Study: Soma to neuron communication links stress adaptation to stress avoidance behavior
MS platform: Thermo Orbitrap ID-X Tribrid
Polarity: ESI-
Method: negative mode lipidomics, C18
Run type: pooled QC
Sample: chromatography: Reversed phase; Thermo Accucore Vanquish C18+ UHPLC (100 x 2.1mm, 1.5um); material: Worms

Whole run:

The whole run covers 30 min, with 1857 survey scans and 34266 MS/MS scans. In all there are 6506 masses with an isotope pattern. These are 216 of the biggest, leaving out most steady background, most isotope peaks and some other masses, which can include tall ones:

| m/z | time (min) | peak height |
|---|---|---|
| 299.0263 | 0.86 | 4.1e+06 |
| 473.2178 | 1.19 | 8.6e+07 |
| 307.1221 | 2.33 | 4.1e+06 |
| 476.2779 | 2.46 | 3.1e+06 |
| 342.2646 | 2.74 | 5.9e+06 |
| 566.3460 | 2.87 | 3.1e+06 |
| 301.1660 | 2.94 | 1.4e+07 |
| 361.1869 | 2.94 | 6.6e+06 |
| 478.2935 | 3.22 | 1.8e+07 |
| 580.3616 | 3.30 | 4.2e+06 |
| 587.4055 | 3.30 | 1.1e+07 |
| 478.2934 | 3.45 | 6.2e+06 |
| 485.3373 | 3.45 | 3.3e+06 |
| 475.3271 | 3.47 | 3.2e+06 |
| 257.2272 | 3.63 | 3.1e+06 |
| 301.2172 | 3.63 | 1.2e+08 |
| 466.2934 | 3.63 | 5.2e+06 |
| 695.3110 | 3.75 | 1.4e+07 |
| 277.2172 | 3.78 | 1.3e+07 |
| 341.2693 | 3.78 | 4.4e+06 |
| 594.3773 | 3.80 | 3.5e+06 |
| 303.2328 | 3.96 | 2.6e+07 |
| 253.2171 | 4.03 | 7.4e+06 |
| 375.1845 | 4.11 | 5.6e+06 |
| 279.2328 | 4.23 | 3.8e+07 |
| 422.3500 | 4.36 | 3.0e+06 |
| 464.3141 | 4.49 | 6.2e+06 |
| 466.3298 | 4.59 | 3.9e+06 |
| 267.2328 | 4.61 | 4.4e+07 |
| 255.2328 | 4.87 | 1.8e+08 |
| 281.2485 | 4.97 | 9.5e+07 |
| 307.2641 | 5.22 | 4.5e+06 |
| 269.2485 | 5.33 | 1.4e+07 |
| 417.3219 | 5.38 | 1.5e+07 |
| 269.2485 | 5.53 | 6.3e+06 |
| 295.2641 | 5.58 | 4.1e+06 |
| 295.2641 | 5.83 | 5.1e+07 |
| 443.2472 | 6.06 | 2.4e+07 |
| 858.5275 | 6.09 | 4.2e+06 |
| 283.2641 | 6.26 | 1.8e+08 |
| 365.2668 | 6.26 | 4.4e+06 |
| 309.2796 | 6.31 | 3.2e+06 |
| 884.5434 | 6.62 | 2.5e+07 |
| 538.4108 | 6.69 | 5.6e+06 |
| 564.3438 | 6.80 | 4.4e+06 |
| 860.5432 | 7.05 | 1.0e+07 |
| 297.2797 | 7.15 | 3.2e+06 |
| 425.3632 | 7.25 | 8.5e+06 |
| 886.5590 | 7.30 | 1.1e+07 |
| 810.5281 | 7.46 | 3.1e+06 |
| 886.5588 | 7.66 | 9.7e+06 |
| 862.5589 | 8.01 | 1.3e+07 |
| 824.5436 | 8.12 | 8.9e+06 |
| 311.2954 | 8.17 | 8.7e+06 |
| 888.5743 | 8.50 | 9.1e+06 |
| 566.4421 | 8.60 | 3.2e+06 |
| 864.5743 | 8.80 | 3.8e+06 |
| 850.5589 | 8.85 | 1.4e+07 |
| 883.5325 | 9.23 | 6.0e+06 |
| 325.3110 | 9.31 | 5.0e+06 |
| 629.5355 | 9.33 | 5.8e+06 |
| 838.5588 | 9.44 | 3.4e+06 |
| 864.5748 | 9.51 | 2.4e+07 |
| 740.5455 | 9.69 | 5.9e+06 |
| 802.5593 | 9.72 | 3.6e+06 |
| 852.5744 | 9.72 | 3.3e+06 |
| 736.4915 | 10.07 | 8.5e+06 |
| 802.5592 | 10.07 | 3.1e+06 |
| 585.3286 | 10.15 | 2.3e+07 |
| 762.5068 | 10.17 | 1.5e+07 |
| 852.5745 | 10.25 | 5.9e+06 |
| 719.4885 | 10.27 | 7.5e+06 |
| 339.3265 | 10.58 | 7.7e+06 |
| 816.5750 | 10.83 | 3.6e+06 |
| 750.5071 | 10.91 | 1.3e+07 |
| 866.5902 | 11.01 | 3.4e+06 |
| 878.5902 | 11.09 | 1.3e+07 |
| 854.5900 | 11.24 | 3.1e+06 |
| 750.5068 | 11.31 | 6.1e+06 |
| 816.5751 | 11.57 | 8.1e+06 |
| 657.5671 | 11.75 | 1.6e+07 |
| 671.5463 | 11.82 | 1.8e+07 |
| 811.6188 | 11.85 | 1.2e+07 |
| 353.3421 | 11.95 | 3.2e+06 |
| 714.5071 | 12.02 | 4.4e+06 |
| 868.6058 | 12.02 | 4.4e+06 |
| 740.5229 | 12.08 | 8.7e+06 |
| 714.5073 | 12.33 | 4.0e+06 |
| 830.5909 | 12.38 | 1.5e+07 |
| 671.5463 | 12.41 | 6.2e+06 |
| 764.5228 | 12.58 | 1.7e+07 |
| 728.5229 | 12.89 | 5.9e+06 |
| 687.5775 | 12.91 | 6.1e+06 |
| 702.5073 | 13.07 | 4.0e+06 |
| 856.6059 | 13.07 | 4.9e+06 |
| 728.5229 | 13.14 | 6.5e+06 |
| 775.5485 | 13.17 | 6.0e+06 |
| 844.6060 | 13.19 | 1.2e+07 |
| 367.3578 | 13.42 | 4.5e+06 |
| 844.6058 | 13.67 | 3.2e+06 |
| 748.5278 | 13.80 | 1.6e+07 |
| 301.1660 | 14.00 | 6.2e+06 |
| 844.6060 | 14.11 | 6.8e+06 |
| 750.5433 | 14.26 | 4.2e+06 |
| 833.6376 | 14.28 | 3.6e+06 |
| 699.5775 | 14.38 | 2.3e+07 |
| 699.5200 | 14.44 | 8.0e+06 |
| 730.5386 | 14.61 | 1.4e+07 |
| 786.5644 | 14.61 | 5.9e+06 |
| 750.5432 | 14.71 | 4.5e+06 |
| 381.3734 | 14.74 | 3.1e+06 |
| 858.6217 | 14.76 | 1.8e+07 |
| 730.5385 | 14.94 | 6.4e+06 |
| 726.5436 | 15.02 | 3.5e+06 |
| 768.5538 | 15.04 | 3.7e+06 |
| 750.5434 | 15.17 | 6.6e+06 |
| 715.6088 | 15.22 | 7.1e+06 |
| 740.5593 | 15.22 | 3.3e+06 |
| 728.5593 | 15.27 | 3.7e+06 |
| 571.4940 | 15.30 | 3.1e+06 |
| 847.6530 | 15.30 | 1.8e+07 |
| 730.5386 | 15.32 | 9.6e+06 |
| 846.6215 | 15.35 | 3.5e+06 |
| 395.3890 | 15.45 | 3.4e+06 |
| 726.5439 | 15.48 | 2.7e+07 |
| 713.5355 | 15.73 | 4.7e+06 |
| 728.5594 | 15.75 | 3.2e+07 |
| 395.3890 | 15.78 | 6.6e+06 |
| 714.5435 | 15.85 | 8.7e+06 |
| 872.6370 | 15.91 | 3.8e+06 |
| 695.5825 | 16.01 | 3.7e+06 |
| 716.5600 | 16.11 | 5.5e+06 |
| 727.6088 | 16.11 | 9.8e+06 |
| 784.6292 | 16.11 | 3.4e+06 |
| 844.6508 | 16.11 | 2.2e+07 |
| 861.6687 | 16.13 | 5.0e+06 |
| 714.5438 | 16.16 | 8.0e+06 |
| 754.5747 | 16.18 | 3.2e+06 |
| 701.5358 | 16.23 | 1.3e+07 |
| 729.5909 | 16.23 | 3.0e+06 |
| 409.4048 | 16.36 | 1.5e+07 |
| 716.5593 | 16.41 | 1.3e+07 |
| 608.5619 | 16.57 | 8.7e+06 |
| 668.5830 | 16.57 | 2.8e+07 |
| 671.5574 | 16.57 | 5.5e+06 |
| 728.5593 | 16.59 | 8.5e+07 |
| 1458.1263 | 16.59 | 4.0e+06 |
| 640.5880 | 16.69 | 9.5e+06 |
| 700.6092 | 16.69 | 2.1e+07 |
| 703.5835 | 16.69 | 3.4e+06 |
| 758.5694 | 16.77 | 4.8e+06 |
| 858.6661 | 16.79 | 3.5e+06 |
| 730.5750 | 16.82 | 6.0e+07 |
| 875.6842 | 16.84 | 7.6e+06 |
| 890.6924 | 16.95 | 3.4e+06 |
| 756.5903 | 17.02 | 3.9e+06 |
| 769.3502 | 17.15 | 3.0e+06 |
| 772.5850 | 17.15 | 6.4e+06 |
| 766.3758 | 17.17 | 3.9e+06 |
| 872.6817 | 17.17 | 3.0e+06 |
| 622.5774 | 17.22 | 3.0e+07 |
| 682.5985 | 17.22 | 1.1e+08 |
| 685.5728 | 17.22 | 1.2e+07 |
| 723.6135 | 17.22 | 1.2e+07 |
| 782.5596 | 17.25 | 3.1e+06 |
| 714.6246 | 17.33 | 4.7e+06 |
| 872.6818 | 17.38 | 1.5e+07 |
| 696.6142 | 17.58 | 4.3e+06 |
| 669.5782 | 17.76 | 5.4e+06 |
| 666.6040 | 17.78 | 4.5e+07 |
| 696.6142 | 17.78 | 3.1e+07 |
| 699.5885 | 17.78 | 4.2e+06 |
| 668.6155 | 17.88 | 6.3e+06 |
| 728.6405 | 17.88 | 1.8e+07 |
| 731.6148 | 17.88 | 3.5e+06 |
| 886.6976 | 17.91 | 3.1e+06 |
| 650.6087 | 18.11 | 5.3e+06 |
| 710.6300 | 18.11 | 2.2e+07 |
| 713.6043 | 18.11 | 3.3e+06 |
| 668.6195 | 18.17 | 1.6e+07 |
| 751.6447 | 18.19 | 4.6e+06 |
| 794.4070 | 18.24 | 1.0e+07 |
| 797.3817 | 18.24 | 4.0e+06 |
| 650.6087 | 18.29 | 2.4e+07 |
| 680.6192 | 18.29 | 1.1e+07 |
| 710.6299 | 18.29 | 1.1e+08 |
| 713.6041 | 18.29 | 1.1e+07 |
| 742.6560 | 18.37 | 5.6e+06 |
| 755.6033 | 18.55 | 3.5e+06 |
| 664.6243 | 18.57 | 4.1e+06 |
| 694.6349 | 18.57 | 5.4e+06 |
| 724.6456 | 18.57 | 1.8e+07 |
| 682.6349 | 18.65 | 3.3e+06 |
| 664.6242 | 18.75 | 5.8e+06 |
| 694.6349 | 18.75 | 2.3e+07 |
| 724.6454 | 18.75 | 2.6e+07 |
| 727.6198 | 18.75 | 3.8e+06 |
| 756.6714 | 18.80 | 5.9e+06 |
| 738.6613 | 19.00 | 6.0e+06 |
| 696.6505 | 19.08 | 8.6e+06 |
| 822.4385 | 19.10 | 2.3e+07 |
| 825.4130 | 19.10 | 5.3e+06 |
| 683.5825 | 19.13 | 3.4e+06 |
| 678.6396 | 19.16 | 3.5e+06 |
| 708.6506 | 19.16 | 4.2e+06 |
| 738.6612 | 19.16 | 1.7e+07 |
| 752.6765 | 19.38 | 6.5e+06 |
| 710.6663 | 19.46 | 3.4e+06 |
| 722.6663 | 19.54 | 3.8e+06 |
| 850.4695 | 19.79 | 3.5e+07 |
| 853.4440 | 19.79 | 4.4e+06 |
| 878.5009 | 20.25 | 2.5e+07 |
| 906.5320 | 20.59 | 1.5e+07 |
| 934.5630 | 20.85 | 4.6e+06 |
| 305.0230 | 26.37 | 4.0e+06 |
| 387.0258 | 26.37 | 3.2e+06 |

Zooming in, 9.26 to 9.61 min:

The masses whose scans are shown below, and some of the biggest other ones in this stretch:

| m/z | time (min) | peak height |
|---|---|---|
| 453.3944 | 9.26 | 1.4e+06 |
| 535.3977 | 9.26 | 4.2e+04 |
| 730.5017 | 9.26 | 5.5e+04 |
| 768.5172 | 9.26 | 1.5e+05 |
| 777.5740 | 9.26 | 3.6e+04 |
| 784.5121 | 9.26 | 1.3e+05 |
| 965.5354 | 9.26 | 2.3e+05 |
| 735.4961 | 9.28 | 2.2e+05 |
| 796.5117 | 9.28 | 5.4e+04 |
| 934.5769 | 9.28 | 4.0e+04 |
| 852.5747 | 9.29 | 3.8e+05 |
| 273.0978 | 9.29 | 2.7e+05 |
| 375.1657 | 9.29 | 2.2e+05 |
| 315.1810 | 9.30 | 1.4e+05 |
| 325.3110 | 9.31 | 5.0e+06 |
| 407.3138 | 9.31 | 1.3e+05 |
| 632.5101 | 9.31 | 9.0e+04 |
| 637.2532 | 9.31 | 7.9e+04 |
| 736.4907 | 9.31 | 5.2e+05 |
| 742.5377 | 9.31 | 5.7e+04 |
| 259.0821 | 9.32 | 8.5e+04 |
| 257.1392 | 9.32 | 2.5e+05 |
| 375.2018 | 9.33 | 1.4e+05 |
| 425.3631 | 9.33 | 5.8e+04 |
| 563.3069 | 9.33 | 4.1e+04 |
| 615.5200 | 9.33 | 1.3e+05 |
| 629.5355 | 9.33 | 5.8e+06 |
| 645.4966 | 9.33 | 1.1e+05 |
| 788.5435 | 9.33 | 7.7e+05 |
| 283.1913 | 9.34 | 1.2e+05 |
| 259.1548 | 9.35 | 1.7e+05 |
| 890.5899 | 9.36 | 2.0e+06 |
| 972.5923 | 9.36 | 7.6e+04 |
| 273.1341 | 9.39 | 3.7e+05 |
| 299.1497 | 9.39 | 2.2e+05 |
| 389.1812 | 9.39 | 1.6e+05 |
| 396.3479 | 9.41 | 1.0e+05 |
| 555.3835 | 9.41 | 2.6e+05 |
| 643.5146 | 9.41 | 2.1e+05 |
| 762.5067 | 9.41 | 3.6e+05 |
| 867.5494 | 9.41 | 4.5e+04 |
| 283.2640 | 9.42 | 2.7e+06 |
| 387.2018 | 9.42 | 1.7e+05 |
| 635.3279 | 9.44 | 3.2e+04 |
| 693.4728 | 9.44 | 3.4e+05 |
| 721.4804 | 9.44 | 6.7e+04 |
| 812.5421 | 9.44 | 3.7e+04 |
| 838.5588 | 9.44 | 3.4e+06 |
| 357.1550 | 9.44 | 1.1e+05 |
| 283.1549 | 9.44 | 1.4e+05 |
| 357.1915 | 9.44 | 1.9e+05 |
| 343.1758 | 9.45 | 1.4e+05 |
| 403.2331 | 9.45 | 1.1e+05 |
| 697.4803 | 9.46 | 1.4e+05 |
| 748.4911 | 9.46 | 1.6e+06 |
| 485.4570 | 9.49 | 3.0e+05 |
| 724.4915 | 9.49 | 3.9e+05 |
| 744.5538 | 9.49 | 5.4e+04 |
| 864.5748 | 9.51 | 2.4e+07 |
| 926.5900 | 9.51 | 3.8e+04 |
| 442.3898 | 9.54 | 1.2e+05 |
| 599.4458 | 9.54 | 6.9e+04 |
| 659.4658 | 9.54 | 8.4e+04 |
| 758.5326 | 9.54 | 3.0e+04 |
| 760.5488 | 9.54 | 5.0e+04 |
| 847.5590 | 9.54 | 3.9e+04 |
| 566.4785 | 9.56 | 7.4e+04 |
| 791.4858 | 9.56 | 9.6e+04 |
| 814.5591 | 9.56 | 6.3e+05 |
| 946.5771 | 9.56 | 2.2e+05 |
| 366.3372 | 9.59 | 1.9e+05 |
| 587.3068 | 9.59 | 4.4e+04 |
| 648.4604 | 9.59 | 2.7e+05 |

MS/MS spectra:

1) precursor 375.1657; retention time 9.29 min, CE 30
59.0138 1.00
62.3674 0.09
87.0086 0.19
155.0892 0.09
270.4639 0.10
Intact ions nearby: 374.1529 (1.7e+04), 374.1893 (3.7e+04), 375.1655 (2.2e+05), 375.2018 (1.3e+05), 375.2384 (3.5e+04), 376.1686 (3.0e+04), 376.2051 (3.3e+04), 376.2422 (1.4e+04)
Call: Ion formula probably C17H27O9-.
Assigned peaks: 87.0086 C3H3O3- | 59.0138 C2H3O2-

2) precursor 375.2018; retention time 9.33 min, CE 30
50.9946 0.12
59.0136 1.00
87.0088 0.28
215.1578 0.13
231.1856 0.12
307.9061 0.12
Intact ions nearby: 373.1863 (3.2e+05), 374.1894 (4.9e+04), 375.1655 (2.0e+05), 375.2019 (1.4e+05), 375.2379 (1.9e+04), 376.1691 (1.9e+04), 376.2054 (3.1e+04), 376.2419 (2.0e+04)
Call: Ion formula probably C18H31O8-. The spectrum may be mixed.
Assigned peaks: 87.0088 C3H3O3- | 59.0136 C2H3O2-

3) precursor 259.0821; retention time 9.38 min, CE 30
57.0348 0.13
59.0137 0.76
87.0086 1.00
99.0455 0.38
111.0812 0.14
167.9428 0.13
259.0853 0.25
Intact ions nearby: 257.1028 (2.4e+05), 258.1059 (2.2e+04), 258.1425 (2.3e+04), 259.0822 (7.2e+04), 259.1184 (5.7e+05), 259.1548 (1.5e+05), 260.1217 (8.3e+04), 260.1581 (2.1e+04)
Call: Ion formula C11H15O7-; adduct and structure open.
Assigned peaks: 259.0853 C11H15O7- precursor | 111.0812 C7H11O- | 99.0455 C5H7O2- | 87.0086 C3H3O3- | 59.0137 C2H3O2- | 57.0348 C3H5O-

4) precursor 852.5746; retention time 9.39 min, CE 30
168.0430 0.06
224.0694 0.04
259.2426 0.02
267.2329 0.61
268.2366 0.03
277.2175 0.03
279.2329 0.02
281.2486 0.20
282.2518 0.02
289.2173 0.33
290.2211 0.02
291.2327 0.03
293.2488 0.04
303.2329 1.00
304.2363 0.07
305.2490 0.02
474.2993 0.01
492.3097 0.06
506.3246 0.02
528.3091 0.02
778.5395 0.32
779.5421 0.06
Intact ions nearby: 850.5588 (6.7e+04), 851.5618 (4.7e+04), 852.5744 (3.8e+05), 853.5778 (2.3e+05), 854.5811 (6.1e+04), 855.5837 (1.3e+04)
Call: PC 17:1_20:4, C45H80NO8P, [M+CH3COO]-; phosphatidylcholine by its class-specific fragments.
Assigned peaks: 778.5395 C44H77NO8P- (C3H6O2 lost) | 492.3097 C24H47NO7P- | 303.2329 C20H31O2- | 293.2488 C19H33O2- | 289.2173 C19H29O2- | 281.2486 C18H33O2- | 267.2329 C17H31O2- | 224.0694 C7H15NO5P- | 168.0430 C4H11NO4P-

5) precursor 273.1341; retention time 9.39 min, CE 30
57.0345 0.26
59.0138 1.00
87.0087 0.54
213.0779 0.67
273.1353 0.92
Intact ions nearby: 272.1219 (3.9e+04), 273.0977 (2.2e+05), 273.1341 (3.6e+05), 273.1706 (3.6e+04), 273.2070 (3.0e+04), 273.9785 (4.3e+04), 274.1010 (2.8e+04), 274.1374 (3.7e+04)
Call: Ion formula C13H21O6-; adduct and structure open.
Assigned peaks: 273.1353 C13H21O6- precursor | 87.0087 C3H3O3- | 59.0138 C2H3O2- | 57.0345 C3H5O-

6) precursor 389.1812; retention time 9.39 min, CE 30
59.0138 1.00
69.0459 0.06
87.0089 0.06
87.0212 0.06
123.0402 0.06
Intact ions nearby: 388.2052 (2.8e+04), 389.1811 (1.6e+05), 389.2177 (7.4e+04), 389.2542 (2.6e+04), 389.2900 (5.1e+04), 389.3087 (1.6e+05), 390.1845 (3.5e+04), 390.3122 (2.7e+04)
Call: Ion formula C18H29O9-; adduct and structure open.
Assigned peaks: 87.0089 C3H3O3- | 59.0138 C2H3O2-

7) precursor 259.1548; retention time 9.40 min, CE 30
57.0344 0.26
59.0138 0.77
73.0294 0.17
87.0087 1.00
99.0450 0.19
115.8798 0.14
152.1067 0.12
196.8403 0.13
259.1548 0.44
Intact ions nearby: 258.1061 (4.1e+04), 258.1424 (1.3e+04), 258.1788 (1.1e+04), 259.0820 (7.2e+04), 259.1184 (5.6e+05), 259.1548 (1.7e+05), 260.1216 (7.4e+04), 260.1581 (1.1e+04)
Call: Ion formula C13H23O5-; adduct and structure open.
Assigned peaks: 259.1548 C13H23O5- precursor | 99.0450 C5H7O2- | 87.0087 C3H3O3- | 73.0294 C3H5O2- | 59.0138 C2H3O2- | 57.0344 C3H5O-

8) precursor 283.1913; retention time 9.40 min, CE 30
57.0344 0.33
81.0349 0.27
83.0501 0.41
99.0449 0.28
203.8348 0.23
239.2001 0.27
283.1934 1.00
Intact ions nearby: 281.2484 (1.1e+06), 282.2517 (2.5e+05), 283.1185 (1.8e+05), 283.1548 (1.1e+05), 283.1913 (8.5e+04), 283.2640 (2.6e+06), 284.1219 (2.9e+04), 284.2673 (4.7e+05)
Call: Ion formula C16H27O4-; adduct and structure open.
Assigned peaks: 283.1934 C16H27O4- precursor | 99.0449 C5H7O2- | 83.0501 C5H7O- | 81.0349 C5H5O- | 57.0344 C3H5O-

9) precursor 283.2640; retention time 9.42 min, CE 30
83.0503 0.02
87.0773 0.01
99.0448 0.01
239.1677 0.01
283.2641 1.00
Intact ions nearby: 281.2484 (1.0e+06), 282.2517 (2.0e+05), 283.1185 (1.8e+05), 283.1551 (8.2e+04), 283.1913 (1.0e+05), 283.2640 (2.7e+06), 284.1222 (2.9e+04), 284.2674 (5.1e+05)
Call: Ion formula C18H35O2-; adduct and structure open. Possibly formed in the source.
Assigned peaks: 283.2641 C18H35O2- precursor | 99.0448 C5H7O2- | 83.0503 C5H7O-

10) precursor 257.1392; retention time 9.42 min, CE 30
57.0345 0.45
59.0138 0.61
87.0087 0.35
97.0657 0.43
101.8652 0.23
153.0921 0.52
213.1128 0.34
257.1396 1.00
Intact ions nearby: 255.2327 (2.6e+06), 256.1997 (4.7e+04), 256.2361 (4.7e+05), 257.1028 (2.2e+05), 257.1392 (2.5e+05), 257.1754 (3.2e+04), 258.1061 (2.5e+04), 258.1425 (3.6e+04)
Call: Ion formula C13H21O5-; adduct and structure open.
Assigned peaks: 257.1396 C13H21O5- precursor | 213.1128 C11H17O4- (C2H4O lost) | 153.0921 C9H13O2- | 97.0657 C6H9O- | 87.0087 C3H3O3- | 59.0138 C2H3O2- | 57.0345 C3H5O-

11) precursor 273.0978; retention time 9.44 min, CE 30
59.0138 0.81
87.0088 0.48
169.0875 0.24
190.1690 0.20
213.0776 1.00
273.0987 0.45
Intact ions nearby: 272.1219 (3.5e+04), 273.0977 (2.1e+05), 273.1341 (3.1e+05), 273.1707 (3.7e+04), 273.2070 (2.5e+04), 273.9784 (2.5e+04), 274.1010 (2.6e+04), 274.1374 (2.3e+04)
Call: Ion formula C12H17O7-; adduct and structure open.
Assigned peaks: 273.0987 C12H17O7- precursor | 213.0776 C10H13O5- (C2H4O2 lost) | 169.0875 C9H13O3- | 87.0088 C3H3O3- | 59.0138 C2H3O2-

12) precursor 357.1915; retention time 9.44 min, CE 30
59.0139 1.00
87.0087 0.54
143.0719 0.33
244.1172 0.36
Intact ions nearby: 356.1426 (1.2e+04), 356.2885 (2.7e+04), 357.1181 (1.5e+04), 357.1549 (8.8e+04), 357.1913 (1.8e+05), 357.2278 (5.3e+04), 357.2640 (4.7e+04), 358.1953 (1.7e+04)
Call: Ion formula C18H29O7-; adduct and structure open.
Assigned peaks: 143.0719 C7H11O3- | 87.0087 C3H3O3- | 59.0139 C2H3O2-

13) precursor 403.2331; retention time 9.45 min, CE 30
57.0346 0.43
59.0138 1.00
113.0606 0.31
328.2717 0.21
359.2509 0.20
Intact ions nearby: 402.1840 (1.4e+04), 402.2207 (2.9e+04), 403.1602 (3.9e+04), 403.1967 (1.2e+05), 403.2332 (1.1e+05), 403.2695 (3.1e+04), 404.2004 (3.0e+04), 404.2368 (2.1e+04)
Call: Ion formula C20H35O8-; adduct and structure open.
Assigned peaks: 113.0606 C6H9O2- | 59.0138 C2H3O2- | 57.0346 C3H5O-

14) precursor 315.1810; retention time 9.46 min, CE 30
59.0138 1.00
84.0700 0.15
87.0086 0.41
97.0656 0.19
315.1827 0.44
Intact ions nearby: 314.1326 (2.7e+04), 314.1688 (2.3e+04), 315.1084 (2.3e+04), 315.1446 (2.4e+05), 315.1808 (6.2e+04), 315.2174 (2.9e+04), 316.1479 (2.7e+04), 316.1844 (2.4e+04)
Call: Ion formula C16H27O6-; adduct and structure open.
Assigned peaks: 315.1827 C16H27O6- precursor | 97.0656 C6H9O- | 87.0086 C3H3O3- | 59.0138 C2H3O2-

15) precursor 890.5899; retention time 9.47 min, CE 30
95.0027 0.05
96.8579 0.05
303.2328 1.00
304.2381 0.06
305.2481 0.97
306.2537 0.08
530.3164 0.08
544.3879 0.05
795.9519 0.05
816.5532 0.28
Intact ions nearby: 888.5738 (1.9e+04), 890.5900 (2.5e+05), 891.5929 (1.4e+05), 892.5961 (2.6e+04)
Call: PC 20:3_20:4, C48H82NO8P, [M+CH3COO]-; phosphatidylcholine by its class-specific fragments.
Assigned peaks: 816.5532 C47H79NO8P- (C3H6O2 lost) | 305.2481 C20H33O2- | 303.2328 C20H31O2-

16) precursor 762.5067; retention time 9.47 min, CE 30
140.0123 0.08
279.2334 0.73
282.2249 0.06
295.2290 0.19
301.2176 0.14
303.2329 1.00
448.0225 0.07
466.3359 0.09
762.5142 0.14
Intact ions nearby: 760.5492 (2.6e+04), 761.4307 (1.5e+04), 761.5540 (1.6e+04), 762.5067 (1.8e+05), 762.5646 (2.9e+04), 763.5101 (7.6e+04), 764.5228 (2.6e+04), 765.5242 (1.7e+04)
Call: Fragments are those of a phosphatidylethanolamine. Mass fits PE 18:2_20:4, C43H74NO8P, as [M-H]-.
Assigned peaks: 762.5142 C43H73NO8P- precursor | 303.2329 C20H31O2- | 301.2176 C20H29O2- | 279.2334 C18H31O2- | 140.0123 C2H7NO4P-

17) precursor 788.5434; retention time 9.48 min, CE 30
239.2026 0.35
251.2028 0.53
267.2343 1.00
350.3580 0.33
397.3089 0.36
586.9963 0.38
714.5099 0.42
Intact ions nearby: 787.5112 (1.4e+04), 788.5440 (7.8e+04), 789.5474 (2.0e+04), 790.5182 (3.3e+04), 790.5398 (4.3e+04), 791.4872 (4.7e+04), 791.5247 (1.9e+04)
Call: The fragments point to phosphatidylcholine: PC 15:1_17:1, C40H76NO8P, [M+CH3COO]-.
Assigned peaks: 397.3089 C20H46O5P-

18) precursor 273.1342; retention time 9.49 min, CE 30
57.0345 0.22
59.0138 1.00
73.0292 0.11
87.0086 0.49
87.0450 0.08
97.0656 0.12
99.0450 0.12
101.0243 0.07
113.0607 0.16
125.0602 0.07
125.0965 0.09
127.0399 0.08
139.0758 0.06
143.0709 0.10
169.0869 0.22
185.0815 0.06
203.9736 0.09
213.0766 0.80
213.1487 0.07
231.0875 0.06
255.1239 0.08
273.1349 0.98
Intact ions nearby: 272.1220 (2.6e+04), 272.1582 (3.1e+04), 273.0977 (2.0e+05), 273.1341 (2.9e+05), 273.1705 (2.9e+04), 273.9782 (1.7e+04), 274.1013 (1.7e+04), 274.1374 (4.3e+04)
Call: Ion formula C13H21O6-; adduct and structure open.
Assigned peaks: 273.1349 C13H21O6- precursor | 255.1239 C13H19O5- (H2O lost) | 231.0875 C10H15O6- (C3H6 lost) | 213.0766 C10H13O5- (C3H8O lost) | 185.0815 C9H13O4- (C4H8O2 lost) | 169.0869 C9H13O3- | 143.0709 C7H11O3- | 139.0758 C8H11O2- | 127.0399 C6H7O3- | 125.0965 C8H13O- | 125.0602 C7H9O2- | 113.0607 C6H9O2- | 101.0243 C4H5O3- | 99.0450 C5H7O2- | 97.0656 C6H9O- | 87.0450 C4H7O2- | 87.0086 C3H3O3- | 73.0292 C3H5O2- | 59.0138 C2H3O2- | 57.0345 C3H5O-

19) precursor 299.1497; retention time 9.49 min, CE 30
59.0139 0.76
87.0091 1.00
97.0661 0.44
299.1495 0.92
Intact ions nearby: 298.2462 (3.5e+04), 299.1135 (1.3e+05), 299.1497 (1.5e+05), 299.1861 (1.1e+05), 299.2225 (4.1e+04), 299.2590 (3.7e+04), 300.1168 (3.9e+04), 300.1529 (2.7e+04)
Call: Ion formula C15H23O6-; adduct and structure open.
Assigned peaks: 299.1495 C15H23O6- precursor | 97.0661 C6H9O- | 87.0091 C3H3O3- | 59.0139 C2H3O2-

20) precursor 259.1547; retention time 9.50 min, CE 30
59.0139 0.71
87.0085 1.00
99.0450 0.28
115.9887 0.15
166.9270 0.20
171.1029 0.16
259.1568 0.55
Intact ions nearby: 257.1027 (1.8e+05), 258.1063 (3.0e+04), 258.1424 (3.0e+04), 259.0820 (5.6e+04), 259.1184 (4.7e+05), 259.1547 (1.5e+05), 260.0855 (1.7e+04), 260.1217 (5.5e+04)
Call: Ion formula C13H23O5-; adduct and structure open.
Assigned peaks: 259.1568 C13H23O5- precursor | 171.1029 C9H15O3- (C4H8O2 lost) | 99.0450 C5H7O2- | 87.0085 C3H3O3- | 59.0139 C2H3O2-

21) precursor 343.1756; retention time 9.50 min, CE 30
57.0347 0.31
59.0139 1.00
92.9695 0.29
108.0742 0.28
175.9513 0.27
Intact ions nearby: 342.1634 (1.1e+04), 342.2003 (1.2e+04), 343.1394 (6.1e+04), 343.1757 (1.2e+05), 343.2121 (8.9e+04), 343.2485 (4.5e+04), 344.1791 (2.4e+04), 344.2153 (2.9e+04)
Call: Ion formula C17H27O7-; adduct and structure open.
Assigned peaks: 59.0139 C2H3O2- | 57.0347 C3H5O-

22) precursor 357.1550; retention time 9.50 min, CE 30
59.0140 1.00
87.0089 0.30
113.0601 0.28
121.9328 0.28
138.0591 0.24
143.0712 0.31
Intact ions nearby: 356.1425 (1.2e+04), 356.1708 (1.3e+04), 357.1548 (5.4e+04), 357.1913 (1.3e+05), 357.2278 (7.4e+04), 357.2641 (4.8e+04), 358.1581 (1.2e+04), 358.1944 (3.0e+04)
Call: Ion formula C17H25O8-; adduct and structure open.
Assigned peaks: 143.0712 C7H11O3- | 113.0601 C6H9O2- | 87.0089 C3H3O3- | 59.0140 C2H3O2-

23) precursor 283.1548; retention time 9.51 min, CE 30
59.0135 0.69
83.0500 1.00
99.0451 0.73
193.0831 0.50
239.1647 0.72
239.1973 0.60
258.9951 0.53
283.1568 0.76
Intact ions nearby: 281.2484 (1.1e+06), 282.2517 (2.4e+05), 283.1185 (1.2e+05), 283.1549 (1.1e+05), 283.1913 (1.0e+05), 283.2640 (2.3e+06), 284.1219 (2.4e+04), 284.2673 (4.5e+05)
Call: Ion formula C15H23O5-; adduct and structure open.
Assigned peaks: 283.1568 C15H23O5- precursor | 239.1647 C14H23O3- (CO2 lost) | 99.0451 C5H7O2- | 83.0500 C5H7O- | 59.0135 C2H3O2-

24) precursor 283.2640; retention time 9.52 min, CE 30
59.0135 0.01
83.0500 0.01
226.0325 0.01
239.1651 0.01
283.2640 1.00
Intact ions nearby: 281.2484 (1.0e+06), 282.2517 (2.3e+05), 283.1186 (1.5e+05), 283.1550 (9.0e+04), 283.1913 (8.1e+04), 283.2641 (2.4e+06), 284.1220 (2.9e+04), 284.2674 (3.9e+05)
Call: Ion formula C18H35O2-; adduct and structure open. Possibly formed in the source.
Assigned peaks: 283.2640 C18H35O2- precursor | 83.0500 C5H7O- | 59.0135 C2H3O2-

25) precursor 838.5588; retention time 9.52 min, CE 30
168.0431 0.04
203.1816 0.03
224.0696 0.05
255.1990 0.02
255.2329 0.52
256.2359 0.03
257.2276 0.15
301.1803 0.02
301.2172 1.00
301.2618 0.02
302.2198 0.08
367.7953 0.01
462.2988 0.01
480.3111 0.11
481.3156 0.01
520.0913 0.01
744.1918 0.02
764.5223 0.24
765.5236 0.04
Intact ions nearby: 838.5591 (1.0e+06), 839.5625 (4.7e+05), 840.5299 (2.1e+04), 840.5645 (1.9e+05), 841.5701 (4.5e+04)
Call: Level 3: PC 16:0_20:5 | C44H78NO8P | [M+CH3COO]-. Double-bond positions are not determined.
Assigned peaks: 764.5223 C43H75NO8P- (C3H6O2 lost) | 301.2172 C20H29O2- | 257.2276 C19H29- | 255.2329 C16H31O2- | 224.0696 C7H15NO5P-

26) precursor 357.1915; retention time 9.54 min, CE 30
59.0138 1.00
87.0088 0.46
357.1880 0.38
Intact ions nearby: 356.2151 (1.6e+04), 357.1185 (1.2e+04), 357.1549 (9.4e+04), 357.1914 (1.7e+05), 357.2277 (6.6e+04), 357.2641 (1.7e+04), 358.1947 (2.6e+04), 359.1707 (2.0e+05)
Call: Ion formula C18H29O7-; adduct and structure open.
Assigned peaks: 357.1880 C18H29O7- precursor | 87.0088 C3H3O3- | 59.0138 C2H3O2-

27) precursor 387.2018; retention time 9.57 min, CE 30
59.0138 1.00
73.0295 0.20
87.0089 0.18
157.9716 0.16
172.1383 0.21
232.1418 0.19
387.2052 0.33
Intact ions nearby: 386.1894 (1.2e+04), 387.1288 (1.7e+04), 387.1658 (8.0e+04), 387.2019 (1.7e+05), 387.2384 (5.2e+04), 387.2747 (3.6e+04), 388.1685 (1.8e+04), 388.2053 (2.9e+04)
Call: Ion formula C19H31O8-; adduct and structure open.
Assigned peaks: 387.2052 C19H31O8- precursor | 87.0089 C3H3O3- | 73.0295 C3H5O2- | 59.0138 C2H3O2-

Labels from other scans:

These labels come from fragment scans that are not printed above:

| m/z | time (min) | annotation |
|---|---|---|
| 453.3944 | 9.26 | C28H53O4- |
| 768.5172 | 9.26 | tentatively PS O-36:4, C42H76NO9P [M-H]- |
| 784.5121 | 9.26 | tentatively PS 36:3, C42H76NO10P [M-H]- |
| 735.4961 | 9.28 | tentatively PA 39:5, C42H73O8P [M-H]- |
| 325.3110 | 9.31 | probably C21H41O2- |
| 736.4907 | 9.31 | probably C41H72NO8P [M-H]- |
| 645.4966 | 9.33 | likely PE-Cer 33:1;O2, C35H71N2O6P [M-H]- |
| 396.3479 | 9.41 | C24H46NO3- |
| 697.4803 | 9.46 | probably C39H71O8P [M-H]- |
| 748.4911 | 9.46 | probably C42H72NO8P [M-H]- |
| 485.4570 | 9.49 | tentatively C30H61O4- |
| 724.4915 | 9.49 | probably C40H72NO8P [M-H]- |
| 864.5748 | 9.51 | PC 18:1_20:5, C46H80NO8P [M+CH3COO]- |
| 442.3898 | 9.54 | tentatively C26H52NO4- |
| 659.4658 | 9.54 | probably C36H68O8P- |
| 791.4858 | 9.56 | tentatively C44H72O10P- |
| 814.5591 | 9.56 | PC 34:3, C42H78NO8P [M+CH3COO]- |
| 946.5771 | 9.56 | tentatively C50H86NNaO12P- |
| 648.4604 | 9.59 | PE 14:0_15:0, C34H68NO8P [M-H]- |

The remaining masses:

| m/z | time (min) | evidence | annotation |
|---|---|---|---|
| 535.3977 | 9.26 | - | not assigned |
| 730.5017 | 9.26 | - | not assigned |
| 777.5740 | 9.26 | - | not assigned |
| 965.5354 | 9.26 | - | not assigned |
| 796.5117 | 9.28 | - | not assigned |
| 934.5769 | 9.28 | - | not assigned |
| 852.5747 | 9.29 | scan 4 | PC 17:1_20:4, C45H80NO8P [M+CH3COO]- |
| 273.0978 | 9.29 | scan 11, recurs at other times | C12H17O7- (perhaps background, or a peak's tail) |
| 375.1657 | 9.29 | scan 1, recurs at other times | tentatively C17H27O9- (perhaps background, or a peak's tail) |
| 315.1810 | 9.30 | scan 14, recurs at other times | C16H27O6- (perhaps background, or a peak's tail) |
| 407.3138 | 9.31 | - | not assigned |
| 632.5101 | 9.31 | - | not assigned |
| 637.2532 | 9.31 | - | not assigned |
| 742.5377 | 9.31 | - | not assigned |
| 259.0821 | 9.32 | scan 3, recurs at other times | C11H15O7- (perhaps background, or a peak's tail) |
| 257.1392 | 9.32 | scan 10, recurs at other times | C13H21O5- (perhaps background, or a peak's tail) |
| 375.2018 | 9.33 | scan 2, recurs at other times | tentatively C18H31O8- (the spectrum may be mixed) (perhaps background, or a peak's tail) |
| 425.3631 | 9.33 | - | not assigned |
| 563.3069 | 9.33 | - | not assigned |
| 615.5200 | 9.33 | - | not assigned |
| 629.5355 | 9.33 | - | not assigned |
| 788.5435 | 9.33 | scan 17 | PC 15:1_17:1, C40H76NO8P [M+CH3COO]- |
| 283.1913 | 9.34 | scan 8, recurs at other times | C16H27O4- (perhaps background, or a peak's tail) |
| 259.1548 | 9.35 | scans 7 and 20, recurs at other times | C13H23O5- (perhaps background, or a peak's tail) |
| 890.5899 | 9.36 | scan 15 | PC 20:3_20:4, C48H82NO8P [M+CH3COO]- |
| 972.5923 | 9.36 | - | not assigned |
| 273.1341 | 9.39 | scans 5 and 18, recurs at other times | C13H21O6- (perhaps background, or a peak's tail) |
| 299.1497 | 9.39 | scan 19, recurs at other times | C15H23O6- (perhaps background, or a peak's tail) |
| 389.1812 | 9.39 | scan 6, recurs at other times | C18H29O9- (perhaps background, or a peak's tail) |
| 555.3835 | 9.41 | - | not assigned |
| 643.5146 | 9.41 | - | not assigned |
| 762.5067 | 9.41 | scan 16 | PE 18:2_20:4, C43H74NO8P [M-H]- |
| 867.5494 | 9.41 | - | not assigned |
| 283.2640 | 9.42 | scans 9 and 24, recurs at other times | C18H35O2- (perhaps background, or a peak's tail) |
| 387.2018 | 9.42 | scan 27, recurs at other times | C19H31O8- (perhaps background, or a peak's tail) |
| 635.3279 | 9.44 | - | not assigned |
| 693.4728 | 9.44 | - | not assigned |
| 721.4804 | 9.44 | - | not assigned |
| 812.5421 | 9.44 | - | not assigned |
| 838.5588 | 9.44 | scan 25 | PC 16:0_20:5, C44H78NO8P [M+CH3COO]- |
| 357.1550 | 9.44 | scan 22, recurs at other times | C17H25O8- (perhaps background, or a peak's tail) |
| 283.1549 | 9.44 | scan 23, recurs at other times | C15H23O5- (perhaps background, or a peak's tail) |
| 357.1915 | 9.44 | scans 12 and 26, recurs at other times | C18H29O7- (perhaps background, or a peak's tail) |
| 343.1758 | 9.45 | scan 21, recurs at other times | C17H27O7- (perhaps background, or a peak's tail) |
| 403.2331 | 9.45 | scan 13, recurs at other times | C20H35O8- (perhaps background, or a peak's tail) |
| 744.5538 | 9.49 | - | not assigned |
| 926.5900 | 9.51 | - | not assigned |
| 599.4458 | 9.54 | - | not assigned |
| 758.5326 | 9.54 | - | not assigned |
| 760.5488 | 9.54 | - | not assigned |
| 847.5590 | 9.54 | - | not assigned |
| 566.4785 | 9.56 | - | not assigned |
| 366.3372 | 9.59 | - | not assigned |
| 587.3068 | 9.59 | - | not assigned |